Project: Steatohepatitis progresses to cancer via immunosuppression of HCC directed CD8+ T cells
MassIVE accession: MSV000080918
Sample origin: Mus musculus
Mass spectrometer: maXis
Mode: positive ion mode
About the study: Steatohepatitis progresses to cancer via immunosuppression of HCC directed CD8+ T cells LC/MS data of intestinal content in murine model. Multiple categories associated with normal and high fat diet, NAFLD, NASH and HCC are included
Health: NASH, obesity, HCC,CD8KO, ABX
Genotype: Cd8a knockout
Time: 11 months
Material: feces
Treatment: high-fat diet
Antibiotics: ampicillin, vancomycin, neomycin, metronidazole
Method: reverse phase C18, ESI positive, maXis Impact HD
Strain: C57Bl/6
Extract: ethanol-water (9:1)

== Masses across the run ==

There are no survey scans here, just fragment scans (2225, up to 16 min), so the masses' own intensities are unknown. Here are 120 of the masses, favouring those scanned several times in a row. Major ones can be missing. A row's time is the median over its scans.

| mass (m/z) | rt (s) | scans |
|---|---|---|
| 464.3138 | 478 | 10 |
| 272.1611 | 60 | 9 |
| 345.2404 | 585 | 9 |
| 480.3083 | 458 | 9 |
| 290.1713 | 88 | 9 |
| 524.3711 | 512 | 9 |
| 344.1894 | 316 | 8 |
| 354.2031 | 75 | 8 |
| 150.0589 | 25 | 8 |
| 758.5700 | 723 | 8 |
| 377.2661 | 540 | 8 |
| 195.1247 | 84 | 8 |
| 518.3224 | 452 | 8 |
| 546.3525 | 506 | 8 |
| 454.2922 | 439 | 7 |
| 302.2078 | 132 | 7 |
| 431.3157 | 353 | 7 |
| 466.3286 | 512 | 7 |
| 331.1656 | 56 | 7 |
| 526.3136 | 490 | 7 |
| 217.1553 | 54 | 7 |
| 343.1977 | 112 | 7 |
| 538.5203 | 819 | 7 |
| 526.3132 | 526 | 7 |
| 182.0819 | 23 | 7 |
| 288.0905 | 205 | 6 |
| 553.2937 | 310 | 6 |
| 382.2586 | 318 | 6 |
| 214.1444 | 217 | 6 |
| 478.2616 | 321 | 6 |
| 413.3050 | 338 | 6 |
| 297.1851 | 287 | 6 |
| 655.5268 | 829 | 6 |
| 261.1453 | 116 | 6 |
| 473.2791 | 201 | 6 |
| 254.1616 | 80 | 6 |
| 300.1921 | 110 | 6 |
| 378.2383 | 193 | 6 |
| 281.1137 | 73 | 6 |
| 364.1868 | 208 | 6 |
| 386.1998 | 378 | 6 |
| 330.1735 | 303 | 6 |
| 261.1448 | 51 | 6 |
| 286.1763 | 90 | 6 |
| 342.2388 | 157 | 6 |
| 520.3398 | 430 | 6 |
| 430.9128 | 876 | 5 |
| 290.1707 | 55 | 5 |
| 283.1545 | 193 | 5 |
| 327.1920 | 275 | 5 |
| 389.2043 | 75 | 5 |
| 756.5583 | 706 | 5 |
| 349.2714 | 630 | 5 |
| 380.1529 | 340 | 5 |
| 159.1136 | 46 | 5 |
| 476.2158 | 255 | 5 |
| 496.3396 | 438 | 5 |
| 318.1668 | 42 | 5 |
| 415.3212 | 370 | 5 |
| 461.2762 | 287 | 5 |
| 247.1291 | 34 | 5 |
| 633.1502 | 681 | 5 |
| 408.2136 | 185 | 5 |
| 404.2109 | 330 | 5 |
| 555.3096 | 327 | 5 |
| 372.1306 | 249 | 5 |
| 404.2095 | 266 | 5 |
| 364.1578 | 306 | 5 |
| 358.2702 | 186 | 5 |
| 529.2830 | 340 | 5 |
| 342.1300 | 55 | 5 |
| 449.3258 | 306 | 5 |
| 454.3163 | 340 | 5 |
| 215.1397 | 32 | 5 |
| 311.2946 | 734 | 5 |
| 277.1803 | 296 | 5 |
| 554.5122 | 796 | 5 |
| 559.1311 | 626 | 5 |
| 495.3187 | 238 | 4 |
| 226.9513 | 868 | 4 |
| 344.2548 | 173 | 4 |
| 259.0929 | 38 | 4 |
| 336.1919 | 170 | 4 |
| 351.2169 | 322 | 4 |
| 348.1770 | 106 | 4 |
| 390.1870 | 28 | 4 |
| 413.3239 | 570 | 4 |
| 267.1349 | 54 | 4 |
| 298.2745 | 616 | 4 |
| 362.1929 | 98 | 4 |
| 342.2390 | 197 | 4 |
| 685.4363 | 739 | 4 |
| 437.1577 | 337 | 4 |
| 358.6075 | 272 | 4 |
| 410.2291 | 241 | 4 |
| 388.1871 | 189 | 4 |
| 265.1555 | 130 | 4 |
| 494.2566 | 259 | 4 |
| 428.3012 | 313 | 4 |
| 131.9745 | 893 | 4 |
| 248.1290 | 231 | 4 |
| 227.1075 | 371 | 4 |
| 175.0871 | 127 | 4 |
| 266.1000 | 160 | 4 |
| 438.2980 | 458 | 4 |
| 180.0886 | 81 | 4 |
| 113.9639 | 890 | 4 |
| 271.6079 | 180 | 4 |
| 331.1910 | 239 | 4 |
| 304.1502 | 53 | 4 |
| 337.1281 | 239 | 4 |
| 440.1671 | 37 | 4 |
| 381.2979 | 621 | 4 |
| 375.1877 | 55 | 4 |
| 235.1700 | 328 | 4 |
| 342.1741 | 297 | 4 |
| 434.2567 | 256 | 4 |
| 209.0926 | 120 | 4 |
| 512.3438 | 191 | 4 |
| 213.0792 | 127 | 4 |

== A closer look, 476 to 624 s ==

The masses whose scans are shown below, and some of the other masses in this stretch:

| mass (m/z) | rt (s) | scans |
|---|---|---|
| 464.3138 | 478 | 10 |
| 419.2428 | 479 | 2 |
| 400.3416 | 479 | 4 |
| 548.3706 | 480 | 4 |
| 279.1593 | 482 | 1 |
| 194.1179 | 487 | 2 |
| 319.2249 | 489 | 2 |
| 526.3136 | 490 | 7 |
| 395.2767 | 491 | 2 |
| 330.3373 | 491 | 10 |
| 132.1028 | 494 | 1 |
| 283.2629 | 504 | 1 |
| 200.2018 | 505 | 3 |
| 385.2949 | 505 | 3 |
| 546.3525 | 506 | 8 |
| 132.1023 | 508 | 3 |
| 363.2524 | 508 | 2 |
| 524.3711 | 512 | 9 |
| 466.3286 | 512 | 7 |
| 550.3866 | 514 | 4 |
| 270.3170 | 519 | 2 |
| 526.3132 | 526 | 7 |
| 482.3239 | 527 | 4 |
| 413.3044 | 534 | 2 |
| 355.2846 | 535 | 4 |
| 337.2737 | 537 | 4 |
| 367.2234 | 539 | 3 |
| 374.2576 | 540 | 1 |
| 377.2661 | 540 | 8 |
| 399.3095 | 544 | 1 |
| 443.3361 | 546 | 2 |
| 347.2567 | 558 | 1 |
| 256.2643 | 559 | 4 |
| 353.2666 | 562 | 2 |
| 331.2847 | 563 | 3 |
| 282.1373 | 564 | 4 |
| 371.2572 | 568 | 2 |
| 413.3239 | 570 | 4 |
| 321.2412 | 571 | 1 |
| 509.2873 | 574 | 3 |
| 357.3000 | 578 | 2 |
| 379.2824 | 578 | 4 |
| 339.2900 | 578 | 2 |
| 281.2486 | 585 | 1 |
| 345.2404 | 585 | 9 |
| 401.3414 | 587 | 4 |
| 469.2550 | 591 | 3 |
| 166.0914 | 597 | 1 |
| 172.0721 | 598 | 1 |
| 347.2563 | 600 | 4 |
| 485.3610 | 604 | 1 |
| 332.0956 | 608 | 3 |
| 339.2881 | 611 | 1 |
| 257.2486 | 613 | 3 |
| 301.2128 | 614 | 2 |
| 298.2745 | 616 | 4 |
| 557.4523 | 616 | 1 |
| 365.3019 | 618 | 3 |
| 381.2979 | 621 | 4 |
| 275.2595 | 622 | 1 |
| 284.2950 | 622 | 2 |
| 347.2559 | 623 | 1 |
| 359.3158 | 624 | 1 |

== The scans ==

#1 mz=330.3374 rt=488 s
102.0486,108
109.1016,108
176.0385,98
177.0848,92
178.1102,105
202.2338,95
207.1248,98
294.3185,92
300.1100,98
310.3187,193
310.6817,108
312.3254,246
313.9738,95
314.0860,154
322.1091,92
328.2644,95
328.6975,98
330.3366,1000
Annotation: Tentative composition C20H44NO2+.

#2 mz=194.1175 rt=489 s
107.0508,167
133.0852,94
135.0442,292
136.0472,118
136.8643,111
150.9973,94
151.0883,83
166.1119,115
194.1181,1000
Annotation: Tentative composition C11H16NO2+.

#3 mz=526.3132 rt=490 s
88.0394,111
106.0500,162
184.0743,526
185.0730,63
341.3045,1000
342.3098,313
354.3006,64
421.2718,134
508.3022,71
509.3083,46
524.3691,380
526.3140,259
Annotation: A weak lead: LPS 18:0, C24H48NO9P, [M+H]+.
Annotated peaks:
88.0394 C3H6NO2+
106.0500 C3H8NO3+
341.3045 C21H41O3+ (C3H8NO6P lost)
354.3006 C21H40NO3+ (C3H9O6P lost)
421.2718 C21H42O6P+ (C3H7NO3 lost)
508.3022 C24H47NO8P+ (H2O lost)
526.3140 C24H49NO9P+ precursor

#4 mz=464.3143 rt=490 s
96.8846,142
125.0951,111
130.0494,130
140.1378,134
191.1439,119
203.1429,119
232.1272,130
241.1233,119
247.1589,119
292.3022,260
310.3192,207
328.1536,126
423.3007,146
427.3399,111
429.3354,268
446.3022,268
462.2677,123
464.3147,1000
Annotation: Tentative composition C23H47NO6P+. This scan alone may not settle the call.

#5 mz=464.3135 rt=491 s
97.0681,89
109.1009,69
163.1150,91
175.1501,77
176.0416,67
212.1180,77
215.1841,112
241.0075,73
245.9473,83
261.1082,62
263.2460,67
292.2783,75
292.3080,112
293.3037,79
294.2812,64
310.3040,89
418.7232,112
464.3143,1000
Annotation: Tentative composition C23H47NO6P+. This scan alone may not settle the call.

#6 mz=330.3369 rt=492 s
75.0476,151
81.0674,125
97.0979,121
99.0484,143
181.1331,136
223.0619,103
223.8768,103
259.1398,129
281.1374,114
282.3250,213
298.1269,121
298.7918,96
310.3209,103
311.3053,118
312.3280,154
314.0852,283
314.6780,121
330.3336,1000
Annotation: Tentative composition C20H44NO2+. Some main peaks are unassigned, so the spectrum may be mixed.

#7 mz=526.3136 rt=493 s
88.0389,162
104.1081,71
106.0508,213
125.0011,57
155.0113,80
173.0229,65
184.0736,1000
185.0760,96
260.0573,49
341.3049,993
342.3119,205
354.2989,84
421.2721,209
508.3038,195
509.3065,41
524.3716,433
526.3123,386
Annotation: A weak lead: LPS 18:0, C24H48NO9P, [M+H]+.
Annotated peaks:
88.0389 C3H6NO2+
104.1081 C5H14NO+
106.0508 C3H8NO3+
125.0011 C2H6O4P+
341.3049 C21H41O3+ (C3H8NO6P lost)
354.2989 C21H40NO3+ (C3H9O6P lost)
421.2721 C21H42O6P+ (C3H7NO3 lost)
508.3038 C24H47NO8P+ (H2O lost)
526.3123 C24H49NO9P+ precursor

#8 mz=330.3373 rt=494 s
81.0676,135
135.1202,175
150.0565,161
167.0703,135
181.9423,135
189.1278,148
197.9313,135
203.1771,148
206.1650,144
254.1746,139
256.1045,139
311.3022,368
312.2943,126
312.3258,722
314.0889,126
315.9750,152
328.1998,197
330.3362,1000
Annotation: Tentative composition C20H44NO2+. Some main peaks are unassigned, so the spectrum may be mixed.

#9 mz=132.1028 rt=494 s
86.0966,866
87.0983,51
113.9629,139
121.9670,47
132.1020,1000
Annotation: [M+H]+ of C6H13NO2; a weak lead is Leucine, CC(C)CC(N)C(=O)O or something close to it.
Annotated peaks:
86.0966 C5H12N+ (CH2O2 lost)
132.1020 C6H14NO2+ precursor

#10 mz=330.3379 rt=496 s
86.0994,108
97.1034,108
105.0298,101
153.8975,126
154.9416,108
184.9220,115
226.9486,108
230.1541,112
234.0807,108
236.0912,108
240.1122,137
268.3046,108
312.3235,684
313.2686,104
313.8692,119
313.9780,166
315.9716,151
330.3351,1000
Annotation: Tentative composition C20H44NO2+.

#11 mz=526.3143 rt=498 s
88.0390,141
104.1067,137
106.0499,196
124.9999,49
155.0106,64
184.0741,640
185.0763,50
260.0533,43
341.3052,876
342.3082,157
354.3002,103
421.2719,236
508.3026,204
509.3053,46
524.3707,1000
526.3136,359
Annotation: Composition C24H49NO9P+; not identified further.
Annotated peaks:
88.0390 C3H6NO2+
104.1067 C5H14NO+
106.0499 C3H8NO3+
124.9999 C2H6O4P+
155.0106 C3H8O5P+
341.3052 C21H41O3+ (C3H8NO6P lost)
354.3002 C21H40NO3+ (C3H9O6P lost)
421.2719 C21H42O6P+ (C3H7NO3 lost)
508.3026 C24H47NO8P+ (H2O lost)
526.3136 C24H49NO9P+ precursor

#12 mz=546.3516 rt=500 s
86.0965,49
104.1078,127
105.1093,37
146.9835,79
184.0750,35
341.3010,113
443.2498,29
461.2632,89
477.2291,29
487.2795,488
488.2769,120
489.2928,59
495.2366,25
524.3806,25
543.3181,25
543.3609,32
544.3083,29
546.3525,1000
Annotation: A weak lead: LPC 18:0, C26H54NO7P, [M+Na]+.
Annotated peaks:
86.0965 C5H12N+
104.1078 C5H14NO+
146.9835 C4H4O4P+
443.2498 C21H41NaO6P+ (C5H13NO lost)
461.2632 C21H43NaO7P+ (C5H11N lost)
487.2795 C23H45NaO7P+ (C3H9N lost)
488.2769 C22H44NNaO7P+ (C4H10 lost)
489.2928 C23H47NaO7P+ (C3H7N lost)
546.3525 C26H54NNaO7P+ precursor

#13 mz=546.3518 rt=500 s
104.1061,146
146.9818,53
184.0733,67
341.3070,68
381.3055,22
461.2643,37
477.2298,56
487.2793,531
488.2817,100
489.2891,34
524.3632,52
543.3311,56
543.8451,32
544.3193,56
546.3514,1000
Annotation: A weak lead: LPC 18:0, C26H54NO7P, [M+Na]+.
Annotated peaks:
104.1061 C5H14NO+
146.9818 C2H5NaO4P+
341.3070 C21H41O3+
461.2643 C21H43NaO7P+ (C5H11N lost)
487.2793 C23H45NaO7P+ (C3H9N lost)
546.3514 C26H54NNaO7P+ precursor

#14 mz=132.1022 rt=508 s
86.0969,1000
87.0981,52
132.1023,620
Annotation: [M+H]+ of C6H13NO2; a weak lead is Leucine, CC(C)CC(N)C(=O)O or something close to it.
Annotated peaks:
86.0969 C5H12N+ (CH2O2 lost)
132.1023 C6H14NO2+ precursor

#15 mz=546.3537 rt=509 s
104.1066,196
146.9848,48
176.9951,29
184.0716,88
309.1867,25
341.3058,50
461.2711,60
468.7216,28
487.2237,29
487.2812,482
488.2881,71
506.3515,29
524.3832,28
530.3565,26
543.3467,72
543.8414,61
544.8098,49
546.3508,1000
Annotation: A weak lead: LPC 18:0, C26H54NO7P, [M+Na]+.
Annotated peaks:
104.1066 C5H14NO+
146.9848 C4H4O4P+
341.3058 C21H41O3+
487.2812 C23H45NaO7P+ (C3H9N lost)
546.3508 C26H54NNaO7P+ precursor

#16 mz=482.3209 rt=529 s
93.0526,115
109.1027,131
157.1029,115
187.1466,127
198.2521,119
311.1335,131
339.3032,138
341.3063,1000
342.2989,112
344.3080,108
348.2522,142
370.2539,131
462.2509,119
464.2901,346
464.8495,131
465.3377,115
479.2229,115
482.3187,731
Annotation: By mass alone: 109.1027 C8H13+.

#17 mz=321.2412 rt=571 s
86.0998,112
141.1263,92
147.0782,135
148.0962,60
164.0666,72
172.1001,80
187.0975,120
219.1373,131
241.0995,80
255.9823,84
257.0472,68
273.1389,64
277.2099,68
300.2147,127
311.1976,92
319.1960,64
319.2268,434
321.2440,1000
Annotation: Tentative composition C20H33O3+. This scan alone may not settle the call.

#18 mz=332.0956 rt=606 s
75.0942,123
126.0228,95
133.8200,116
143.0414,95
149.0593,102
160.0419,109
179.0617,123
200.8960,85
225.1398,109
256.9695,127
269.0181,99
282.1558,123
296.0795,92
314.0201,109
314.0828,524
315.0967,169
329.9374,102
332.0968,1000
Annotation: Composition C11H19NNaO9+; not identified further. This scan alone may not settle the call.

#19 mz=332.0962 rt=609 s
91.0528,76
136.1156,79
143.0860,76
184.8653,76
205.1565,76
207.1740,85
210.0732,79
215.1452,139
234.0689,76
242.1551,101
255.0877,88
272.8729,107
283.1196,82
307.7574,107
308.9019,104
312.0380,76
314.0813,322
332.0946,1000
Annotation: Composition C11H19NNaO9+; not identified further. This scan alone may not settle the call.

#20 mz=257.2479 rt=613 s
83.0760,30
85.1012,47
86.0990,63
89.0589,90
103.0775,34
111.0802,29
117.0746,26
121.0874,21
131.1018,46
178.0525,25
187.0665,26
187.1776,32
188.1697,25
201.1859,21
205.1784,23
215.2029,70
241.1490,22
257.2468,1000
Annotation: Tentative composition C16H33O2+.

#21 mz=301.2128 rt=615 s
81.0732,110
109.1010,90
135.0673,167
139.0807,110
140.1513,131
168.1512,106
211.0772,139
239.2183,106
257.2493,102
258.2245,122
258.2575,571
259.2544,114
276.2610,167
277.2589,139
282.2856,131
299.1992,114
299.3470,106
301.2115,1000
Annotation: Composition C18H30NaO2+; not identified further. This ion alone may not settle the call. Some main peaks are unassigned, so the spectrum may be mixed.

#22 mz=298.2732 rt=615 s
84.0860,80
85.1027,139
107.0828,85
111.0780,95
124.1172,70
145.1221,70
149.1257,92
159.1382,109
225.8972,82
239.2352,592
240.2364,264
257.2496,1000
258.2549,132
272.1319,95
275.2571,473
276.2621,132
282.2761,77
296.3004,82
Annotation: Tentative composition C18H36NO2+.
Annotated peaks:
85.1027 C6H13+
145.1221 C8H17O2+ (C10H19N lost)
159.1382 C9H19O2+ (C9H17N lost)
239.2352 C16H31O+ (C2H5NO lost)
257.2496 C16H33O2+ (C2H3N lost)

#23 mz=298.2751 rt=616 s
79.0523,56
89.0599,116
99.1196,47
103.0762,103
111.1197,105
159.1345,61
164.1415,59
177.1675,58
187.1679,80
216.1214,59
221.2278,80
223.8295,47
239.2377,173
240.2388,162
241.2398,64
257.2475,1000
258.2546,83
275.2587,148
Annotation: Tentative composition C18H36NO2+.
Annotated peaks:
103.0762 C5H11O2+ (C13H25N lost)
187.1679 C11H23O2+ (C7H13N lost)
221.2278 C16H29+ (C2H7NO2 lost)
239.2377 C16H31O+ (C2H5NO lost)
257.2475 C16H33O2+ (C2H3N lost)

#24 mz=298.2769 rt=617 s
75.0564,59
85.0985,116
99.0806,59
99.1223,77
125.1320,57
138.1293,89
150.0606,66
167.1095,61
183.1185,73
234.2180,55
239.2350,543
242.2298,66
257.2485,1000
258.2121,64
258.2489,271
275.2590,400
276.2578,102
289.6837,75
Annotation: Tentative composition C18H36NO2+. This scan alone may not settle the call.
Annotated peaks:
99.0806 C6H11O+ (C12H25NO lost)
125.1320 C9H17+ (C9H19NO2 lost)
138.1293 C9H16N+ (C9H20O2 lost)
239.2350 C16H31O+ (C2H5NO lost)
257.2485 C16H33O2+ (C2H3N lost)

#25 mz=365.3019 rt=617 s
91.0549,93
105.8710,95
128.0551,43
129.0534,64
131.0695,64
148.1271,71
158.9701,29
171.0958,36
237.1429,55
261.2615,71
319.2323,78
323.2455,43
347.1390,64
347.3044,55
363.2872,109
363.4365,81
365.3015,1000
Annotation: Tentative composition C21H42NaO3+. This scan alone may not settle the call.

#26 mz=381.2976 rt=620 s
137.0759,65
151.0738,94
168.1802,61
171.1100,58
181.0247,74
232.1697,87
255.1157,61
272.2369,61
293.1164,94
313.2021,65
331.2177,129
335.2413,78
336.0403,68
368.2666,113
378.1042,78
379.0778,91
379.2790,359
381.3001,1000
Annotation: Tentative composition C21H42NaO4+. This scan alone may not settle the call.

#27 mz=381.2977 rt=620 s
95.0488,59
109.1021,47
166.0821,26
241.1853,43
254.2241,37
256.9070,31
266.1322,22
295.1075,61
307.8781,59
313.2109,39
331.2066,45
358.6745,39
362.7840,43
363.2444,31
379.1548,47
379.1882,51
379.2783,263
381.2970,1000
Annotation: Tentative composition C21H42NaO4+. This scan alone may not settle the call.

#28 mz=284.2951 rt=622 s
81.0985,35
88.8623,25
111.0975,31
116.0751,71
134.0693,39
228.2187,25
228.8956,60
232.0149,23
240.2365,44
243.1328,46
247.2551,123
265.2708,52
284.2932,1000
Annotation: Tentative composition C18H38NO+.

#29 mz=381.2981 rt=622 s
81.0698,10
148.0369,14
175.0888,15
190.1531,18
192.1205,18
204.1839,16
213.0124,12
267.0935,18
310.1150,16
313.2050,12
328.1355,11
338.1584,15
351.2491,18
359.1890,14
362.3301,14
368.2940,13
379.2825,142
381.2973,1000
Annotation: Tentative composition C21H42NaO4+. This scan alone may not settle the call.

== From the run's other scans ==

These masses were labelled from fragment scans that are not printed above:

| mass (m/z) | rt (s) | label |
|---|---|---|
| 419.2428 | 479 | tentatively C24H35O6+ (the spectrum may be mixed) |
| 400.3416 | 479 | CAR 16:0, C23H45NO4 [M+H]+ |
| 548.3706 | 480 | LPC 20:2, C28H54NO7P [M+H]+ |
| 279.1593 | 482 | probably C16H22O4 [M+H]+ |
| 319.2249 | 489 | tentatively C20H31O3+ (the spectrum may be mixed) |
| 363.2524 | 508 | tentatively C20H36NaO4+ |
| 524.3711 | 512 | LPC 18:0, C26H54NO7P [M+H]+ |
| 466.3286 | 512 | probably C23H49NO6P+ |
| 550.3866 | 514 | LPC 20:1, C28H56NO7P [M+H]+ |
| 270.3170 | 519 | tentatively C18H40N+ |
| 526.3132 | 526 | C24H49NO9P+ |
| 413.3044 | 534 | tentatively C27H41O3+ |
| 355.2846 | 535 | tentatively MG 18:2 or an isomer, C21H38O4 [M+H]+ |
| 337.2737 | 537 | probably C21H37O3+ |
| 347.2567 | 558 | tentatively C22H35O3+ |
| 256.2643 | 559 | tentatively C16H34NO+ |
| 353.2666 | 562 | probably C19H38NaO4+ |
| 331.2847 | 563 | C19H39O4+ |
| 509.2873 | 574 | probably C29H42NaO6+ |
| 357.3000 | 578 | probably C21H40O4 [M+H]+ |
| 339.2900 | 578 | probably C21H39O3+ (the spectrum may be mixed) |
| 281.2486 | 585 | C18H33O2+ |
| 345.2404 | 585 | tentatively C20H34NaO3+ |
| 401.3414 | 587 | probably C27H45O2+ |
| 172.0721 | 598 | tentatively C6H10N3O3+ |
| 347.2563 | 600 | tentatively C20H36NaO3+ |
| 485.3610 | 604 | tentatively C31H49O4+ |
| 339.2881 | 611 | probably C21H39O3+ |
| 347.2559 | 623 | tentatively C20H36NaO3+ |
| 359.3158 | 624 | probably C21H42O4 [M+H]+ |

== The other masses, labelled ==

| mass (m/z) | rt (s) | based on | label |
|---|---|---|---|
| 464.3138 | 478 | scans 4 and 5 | tentatively C23H47NO6P+ |
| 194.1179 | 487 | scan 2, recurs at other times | tentatively C11H16NO2+ (perhaps background, or a peak's tail) |
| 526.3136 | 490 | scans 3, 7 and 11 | tentatively LPS 18:0, C24H48NO9P [M+H]+ |
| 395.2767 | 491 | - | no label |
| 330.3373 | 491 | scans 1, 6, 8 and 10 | tentatively C20H44NO2+ |
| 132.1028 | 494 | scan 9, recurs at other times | tentatively Leucine or an isomer, C6H13NO2 [M+H]+ (perhaps background, or a peak's tail) |
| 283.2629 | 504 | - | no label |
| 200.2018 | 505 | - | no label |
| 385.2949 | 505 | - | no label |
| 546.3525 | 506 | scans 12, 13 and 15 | tentatively LPC 18:0, C26H54NO7P [M+Na]+ |
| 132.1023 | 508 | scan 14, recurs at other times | tentatively Leucine or an isomer, C6H13NO2 [M+H]+ (perhaps background, or a peak's tail) |
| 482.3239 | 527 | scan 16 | no label |
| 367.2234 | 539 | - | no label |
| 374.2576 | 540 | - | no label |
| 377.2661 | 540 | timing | probably [M+Na]+ of the molecule that gives 355.2846 (tentatively MG 18:2 or an isomer) |
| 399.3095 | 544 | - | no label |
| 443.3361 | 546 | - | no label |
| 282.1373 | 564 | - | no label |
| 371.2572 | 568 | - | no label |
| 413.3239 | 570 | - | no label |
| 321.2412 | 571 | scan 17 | tentatively C20H33O3+ |
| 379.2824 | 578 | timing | probably [M+Na]+ of the molecule that gives 357.3000 (C21H40O4) |
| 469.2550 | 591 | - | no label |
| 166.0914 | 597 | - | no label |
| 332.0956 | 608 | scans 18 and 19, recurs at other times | probably C11H19NNaO9+ (perhaps background, or a peak's tail) |
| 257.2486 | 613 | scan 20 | tentatively C16H33O2+ |
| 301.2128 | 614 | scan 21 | probably C18H30NaO2+ (the spectrum may be mixed) |
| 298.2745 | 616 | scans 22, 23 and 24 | tentatively C18H36NO2+ |
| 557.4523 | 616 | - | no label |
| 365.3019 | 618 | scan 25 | tentatively C21H42NaO3+ |
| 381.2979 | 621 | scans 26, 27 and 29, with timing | probably [M+Na]+ of the molecule that gives 359.3158 (C21H42O4) |
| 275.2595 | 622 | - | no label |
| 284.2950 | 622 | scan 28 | tentatively C18H38NO+ |

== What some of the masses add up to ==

- At 535 s, 2 masses probably come from one molecule, tentatively MG 18:2 or an isomer (C21H38O4): 355.2846 [M+H]+ and 377.2661 [M+Na]+.
- At 578 s, 2 masses probably come from one molecule, C21H40O4: 357.3000 [M+H]+ and 379.2824 [M+Na]+.
- At 624 s, 2 masses probably come from one molecule, C21H42O4: 359.3158 [M+H]+ and 381.2979 [M+Na]+.